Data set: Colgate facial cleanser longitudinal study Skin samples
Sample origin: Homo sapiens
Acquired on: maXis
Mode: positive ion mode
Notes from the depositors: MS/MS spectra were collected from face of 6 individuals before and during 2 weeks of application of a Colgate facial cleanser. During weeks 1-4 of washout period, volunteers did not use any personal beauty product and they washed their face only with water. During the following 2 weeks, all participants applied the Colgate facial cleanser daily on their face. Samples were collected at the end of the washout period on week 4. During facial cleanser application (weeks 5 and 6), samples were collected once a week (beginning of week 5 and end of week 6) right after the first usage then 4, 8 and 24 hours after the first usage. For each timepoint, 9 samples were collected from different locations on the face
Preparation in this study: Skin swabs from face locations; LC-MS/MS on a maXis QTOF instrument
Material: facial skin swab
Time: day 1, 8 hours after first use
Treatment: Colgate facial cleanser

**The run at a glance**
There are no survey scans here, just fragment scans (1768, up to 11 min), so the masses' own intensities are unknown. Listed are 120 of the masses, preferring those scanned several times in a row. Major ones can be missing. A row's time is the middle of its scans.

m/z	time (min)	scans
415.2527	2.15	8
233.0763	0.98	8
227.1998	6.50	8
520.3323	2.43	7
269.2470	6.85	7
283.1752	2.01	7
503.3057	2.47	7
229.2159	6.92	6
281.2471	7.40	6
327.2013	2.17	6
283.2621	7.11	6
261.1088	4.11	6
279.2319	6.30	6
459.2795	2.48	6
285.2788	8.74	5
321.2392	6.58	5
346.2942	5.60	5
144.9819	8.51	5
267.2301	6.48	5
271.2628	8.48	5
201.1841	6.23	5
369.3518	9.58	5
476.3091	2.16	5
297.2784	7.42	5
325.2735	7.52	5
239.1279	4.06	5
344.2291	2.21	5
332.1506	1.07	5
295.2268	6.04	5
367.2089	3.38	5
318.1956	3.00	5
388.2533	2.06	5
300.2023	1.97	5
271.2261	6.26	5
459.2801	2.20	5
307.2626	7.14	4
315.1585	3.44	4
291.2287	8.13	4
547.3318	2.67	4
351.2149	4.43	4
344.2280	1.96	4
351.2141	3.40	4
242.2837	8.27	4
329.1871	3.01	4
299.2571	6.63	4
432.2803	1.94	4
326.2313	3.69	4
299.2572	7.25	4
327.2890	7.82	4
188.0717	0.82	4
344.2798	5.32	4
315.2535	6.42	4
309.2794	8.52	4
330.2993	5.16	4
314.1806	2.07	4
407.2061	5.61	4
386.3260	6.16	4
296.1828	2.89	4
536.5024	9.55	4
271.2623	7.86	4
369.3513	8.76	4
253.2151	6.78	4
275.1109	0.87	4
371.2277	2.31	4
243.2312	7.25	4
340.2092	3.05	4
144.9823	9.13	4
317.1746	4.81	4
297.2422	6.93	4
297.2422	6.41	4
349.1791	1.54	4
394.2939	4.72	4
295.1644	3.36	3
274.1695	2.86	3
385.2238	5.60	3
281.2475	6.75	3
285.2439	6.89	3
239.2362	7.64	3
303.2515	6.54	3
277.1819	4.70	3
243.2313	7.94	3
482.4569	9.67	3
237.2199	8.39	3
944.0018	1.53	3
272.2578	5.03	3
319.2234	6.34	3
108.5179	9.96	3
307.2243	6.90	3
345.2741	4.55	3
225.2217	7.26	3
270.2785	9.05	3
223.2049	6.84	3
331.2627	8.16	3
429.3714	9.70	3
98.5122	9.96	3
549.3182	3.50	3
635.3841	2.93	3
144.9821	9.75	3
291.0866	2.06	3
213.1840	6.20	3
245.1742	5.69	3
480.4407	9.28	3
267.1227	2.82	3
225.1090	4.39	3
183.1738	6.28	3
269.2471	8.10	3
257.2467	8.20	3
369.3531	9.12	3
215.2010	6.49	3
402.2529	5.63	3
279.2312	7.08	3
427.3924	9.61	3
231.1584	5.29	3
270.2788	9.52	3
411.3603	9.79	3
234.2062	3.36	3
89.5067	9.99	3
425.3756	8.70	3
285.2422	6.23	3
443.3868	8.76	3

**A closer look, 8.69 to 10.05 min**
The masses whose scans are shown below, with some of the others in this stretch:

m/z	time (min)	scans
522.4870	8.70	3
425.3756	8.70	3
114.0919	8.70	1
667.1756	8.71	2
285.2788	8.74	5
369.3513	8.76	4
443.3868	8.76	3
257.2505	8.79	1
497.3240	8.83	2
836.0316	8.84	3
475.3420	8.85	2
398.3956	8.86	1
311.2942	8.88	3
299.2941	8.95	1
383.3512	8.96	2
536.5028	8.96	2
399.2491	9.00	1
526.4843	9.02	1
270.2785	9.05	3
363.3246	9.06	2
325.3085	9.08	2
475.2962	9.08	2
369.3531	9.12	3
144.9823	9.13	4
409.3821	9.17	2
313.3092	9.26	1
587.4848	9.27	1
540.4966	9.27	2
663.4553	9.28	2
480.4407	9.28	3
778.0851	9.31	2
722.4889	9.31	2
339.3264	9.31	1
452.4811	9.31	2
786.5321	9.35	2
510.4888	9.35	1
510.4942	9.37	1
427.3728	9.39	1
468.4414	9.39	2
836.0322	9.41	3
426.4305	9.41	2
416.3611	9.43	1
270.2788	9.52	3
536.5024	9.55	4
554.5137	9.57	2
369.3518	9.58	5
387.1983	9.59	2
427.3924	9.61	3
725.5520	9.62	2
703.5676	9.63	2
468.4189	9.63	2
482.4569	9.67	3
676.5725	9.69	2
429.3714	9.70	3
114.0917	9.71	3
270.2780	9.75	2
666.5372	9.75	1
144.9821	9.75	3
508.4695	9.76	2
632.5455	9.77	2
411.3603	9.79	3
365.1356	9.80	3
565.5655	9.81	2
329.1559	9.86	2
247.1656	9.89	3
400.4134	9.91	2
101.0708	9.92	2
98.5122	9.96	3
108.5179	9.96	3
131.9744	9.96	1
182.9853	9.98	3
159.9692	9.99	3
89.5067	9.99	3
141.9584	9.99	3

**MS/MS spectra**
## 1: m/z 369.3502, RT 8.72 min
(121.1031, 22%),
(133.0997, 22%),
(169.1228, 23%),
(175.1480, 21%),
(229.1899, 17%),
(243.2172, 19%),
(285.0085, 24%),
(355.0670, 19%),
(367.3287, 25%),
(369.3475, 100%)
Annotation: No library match. No formula scored well. Small ions: 169.1228 C10H17O2+.

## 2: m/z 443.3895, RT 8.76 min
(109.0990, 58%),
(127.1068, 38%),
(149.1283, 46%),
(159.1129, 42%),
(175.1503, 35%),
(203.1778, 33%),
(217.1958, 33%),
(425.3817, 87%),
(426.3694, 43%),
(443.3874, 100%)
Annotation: Tentative composition C30H51O2+. Some main peaks are unassigned, so the spectrum may be mixed.

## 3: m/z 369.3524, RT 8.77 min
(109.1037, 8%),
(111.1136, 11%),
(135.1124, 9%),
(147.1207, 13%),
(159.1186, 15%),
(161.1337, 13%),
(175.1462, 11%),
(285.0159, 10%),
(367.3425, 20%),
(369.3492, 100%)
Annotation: Tentative composition C27H45+. A better scan would help confirm this.

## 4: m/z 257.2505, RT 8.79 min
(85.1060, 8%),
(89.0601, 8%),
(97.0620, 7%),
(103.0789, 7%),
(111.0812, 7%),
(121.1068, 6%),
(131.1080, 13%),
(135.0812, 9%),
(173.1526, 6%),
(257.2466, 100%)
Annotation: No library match. No formula scored well.

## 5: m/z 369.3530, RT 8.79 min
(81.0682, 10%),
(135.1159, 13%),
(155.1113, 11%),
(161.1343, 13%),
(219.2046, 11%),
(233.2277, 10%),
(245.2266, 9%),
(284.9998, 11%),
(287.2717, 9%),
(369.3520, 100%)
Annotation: Tentative composition C27H45+. A better scan would help confirm this.

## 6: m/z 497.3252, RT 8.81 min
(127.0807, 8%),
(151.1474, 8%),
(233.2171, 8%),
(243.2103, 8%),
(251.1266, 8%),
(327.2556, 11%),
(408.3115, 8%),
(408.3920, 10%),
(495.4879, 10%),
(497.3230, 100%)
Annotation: Tentative composition C31H45O5+. A better scan would help confirm this.

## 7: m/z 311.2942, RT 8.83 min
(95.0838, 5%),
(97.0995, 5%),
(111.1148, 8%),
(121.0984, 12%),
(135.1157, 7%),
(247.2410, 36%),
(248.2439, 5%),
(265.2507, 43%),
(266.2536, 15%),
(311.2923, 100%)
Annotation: C20H39O2+; most likely C20H38O2 as [M+H]+. No structure assigned. Likely class: Fatty Acyls.
Annotated peaks: 135.1157: C10H15+; 247.2410: C18H31+; 265.2507: C18H33O+ loss of C2H6O; 311.2923: C20H39O2+ (precursor)

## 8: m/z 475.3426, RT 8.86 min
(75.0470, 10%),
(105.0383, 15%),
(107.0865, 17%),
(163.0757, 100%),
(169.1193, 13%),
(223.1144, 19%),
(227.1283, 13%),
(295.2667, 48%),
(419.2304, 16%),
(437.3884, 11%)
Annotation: Tentative composition C29H47O5+. A better scan would help confirm this.

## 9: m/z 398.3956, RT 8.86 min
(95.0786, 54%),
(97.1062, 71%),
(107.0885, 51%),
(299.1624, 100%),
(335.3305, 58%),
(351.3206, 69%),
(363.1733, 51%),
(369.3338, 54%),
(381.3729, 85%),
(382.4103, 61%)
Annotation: Tentative composition C25H52NO2+. A better scan would help confirm this. Some main peaks are unassigned, so the spectrum may be mixed.

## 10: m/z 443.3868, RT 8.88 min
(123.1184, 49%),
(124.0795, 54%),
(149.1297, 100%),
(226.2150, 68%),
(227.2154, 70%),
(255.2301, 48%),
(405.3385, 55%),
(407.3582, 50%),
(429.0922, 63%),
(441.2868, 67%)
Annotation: Tentative composition C30H51O2+. Some main peaks are unassigned, so the spectrum may be mixed.

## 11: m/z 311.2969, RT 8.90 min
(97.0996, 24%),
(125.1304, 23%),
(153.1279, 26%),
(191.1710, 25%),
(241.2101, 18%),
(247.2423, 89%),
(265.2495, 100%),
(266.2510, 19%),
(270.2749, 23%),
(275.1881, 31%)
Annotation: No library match. No formula scored well. Small ions: 153.1279 C10H17O+.

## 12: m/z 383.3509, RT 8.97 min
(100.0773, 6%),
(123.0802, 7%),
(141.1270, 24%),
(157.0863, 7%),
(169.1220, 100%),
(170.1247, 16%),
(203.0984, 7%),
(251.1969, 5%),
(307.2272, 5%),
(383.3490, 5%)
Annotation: Tentative composition C24H47O3+.
Annotated peaks: 123.0802: C8H11O+; 141.1270: C9H17O+; 157.0863: C8H13O3+; 169.1220: C10H17O2+; 383.3490: C24H47O3+ (precursor)

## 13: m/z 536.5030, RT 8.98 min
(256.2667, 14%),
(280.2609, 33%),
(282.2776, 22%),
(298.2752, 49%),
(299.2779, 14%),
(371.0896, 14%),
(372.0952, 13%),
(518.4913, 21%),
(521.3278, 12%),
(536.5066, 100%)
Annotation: Tentative composition C34H66NO3+.

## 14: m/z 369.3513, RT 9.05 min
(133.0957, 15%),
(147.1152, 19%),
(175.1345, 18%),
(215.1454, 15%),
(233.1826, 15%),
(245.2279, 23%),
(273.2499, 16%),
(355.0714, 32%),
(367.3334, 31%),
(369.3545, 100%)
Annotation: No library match. No formula scored well. Small ions: 133.0957 C5H13N2O2+.

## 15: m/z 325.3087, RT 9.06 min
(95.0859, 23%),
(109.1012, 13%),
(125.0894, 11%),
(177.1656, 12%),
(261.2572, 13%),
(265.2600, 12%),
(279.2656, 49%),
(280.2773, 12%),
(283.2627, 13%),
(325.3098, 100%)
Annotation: Tentative composition C21H41O2+.

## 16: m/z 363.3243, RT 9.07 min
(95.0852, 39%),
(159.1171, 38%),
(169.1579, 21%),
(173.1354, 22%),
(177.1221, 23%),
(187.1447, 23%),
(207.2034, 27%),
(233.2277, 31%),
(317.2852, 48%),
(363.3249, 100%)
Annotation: Tentative composition C24H43O2+.

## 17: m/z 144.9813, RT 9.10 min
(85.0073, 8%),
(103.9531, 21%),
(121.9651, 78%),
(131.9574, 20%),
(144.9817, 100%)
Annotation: Probably not a sample metabolite as such: iron adduct ion, FeC3H7NO2+.

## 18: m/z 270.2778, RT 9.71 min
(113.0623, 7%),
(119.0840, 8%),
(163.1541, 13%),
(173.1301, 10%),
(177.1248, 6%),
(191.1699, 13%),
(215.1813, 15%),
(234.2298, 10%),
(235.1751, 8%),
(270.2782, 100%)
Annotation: Tentative composition C17H36NO+. A better scan would help confirm this.

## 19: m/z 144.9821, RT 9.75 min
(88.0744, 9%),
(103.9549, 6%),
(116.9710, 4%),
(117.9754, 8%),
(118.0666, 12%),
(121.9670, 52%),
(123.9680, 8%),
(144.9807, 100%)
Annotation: Likely inorganic or metal-containing ion.

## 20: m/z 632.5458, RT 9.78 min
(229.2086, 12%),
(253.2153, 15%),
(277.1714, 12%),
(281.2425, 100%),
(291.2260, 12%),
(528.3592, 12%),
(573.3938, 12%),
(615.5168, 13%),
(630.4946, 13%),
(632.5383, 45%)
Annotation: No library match. No formula scored well. Losses from the precursor: NH3 to 615.5168.

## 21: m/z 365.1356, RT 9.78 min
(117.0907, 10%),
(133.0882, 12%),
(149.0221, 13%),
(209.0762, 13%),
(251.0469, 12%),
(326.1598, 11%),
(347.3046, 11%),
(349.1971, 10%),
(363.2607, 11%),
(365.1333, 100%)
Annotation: Tentative composition C20H22NaO5+. Another ion of the same compound would help confirm this.

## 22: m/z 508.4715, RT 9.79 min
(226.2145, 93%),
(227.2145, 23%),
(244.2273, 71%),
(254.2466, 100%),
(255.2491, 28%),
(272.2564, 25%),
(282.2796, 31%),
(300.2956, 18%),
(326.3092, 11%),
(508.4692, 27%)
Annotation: Likely the lipid Cer 32:2;O2 (C32H61NO3, [M+H]+).
Annotated peaks: 226.2145: C14H28NO+; 244.2273: C14H30NO2+; 254.2466: C16H32NO+; 272.2564: C16H34NO2+; 282.2796: C18H36NO+; 508.4692: C32H62NO3+ (precursor)

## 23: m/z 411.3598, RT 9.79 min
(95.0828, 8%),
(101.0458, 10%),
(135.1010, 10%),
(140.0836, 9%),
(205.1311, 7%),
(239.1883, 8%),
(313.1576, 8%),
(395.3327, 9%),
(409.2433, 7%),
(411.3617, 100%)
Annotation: Tentative composition C29H47O+. A better scan would help confirm this.

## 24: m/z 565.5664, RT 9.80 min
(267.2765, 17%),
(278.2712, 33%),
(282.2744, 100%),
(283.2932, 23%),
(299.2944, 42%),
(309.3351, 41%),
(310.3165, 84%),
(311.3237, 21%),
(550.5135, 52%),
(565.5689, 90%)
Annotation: Tentative composition C36H73N2O2+. A better scan would help confirm this. Some main peaks are unassigned, so the spectrum may be mixed.

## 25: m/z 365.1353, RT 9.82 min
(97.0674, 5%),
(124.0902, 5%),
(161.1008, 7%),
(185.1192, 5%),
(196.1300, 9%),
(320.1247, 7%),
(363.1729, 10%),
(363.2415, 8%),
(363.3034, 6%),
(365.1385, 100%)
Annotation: Tentative composition C20H22NaO5+. Another ion of the same compound would help confirm this.

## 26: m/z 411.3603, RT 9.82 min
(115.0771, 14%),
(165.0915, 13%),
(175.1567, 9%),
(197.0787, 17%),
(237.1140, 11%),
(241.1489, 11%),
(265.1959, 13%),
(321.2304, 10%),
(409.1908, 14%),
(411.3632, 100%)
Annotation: Tentative composition C29H47O+. A better scan would help confirm this.

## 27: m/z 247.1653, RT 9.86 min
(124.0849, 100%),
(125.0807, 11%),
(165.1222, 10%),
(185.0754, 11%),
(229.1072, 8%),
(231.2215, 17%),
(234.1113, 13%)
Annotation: Ion formula C12H19N6+; adduct and structure open. A better scan would help confirm this. Some main peaks are unassigned, so the spectrum may be mixed.

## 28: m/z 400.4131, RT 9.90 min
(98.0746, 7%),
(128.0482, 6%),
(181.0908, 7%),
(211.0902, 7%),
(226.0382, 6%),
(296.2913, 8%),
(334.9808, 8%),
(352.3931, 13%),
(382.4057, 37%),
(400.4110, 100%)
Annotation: Tentative composition C25H54NO2+.

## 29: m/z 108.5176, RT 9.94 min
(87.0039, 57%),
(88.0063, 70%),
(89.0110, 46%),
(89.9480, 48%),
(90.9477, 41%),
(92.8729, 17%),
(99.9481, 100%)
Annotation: Likely inorganic or metal-containing ion. A better scan would help confirm this.

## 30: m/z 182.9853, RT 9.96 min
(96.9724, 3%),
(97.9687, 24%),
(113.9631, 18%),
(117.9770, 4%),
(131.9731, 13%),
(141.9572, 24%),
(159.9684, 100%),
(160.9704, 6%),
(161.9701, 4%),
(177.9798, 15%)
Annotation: Likely inorganic or metal-containing ion.

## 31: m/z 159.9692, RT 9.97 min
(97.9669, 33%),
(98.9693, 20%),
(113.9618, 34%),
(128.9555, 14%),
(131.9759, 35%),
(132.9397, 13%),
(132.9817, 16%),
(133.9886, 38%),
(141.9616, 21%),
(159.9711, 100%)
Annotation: Tentative composition C4H2NO4S+. A better scan would help confirm this.

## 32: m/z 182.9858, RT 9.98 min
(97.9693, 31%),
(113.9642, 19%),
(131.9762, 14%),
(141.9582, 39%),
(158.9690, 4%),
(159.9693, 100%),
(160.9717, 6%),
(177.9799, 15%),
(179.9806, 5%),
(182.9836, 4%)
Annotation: Likely inorganic or metal-containing ion.

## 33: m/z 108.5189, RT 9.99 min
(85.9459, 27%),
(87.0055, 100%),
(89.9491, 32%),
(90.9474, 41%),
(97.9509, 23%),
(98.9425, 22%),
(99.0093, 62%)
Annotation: Likely inorganic or metal-containing ion. A better scan would help confirm this.

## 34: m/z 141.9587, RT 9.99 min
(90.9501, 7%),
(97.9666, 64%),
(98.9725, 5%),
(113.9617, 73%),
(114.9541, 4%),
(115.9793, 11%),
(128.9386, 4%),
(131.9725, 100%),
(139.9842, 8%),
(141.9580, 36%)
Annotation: Likely inorganic or metal-containing ion.

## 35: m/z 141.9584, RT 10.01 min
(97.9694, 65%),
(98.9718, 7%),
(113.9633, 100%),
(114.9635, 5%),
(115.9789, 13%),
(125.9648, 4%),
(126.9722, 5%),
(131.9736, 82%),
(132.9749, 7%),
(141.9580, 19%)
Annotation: Likely inorganic or metal-containing ion.

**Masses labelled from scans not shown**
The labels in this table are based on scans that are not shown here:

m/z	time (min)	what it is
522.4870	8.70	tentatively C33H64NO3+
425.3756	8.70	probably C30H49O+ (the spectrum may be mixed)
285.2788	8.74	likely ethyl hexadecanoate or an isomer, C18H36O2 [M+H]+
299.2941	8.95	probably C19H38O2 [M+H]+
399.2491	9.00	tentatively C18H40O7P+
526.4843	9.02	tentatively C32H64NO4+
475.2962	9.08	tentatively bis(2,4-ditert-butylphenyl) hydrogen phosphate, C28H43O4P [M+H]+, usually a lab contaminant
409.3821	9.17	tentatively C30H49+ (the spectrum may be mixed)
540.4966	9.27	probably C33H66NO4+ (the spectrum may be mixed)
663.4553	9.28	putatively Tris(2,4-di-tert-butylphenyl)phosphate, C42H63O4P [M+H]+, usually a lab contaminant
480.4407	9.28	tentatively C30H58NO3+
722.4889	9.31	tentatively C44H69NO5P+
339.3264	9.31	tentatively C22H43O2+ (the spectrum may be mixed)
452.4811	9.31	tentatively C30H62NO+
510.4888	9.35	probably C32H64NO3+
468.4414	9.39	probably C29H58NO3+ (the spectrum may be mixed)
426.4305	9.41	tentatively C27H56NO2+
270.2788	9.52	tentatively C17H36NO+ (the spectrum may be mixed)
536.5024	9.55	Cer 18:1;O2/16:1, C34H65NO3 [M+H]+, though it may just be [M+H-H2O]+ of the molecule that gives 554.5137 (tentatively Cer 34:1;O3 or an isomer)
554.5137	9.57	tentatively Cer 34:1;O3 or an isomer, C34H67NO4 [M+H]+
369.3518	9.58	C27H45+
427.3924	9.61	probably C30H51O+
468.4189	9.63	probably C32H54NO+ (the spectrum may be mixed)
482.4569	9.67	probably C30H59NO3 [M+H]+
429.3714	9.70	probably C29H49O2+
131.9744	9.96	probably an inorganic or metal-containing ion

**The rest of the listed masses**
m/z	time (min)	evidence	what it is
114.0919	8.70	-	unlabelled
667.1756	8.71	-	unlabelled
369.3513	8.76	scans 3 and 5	tentatively C27H45+
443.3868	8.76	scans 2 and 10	tentatively C30H51O2+ (the spectrum may be mixed)
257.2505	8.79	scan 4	unlabelled
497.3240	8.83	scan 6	tentatively C31H45O5+
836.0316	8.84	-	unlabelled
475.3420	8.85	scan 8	tentatively C29H47O5+
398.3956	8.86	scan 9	tentatively C25H52NO2+ (the spectrum may be mixed)
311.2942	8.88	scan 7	probably C20H38O2 [M+H]+
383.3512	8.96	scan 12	tentatively C24H47O3+
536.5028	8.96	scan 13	tentatively C34H66NO3+
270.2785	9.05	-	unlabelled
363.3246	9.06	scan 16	tentatively C24H43O2+
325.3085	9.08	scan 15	tentatively C21H41O2+
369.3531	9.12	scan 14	unlabelled
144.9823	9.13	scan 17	probably an iron adduct ion
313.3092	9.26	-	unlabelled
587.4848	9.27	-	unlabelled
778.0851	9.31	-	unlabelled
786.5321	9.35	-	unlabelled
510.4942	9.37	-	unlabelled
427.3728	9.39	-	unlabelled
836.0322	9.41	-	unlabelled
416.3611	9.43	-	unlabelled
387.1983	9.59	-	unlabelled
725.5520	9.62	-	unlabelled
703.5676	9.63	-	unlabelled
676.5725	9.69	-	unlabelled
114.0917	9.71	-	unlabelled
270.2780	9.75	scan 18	tentatively C17H36NO+
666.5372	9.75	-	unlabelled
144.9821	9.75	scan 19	probably an inorganic or metal-containing ion
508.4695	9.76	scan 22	likely Cer 32:2;O2, C32H61NO3 [M+H]+
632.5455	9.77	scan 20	unlabelled
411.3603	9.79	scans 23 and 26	tentatively C29H47O+
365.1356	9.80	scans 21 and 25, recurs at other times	tentatively C20H22NaO5+ (perhaps background, or a peak's tail)
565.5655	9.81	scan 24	tentatively C36H73N2O2+ (the spectrum may be mixed)
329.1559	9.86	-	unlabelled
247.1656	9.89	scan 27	probably C12H19N6+ (the spectrum may be mixed)
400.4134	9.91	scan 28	tentatively C25H54NO2+
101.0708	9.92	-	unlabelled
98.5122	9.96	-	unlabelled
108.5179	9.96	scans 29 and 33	probably an inorganic or metal-containing ion
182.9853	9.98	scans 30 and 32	probably an inorganic or metal-containing ion
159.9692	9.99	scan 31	tentatively C4H2NO4S+
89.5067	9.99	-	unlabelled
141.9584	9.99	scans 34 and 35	probably an inorganic or metal-containing ion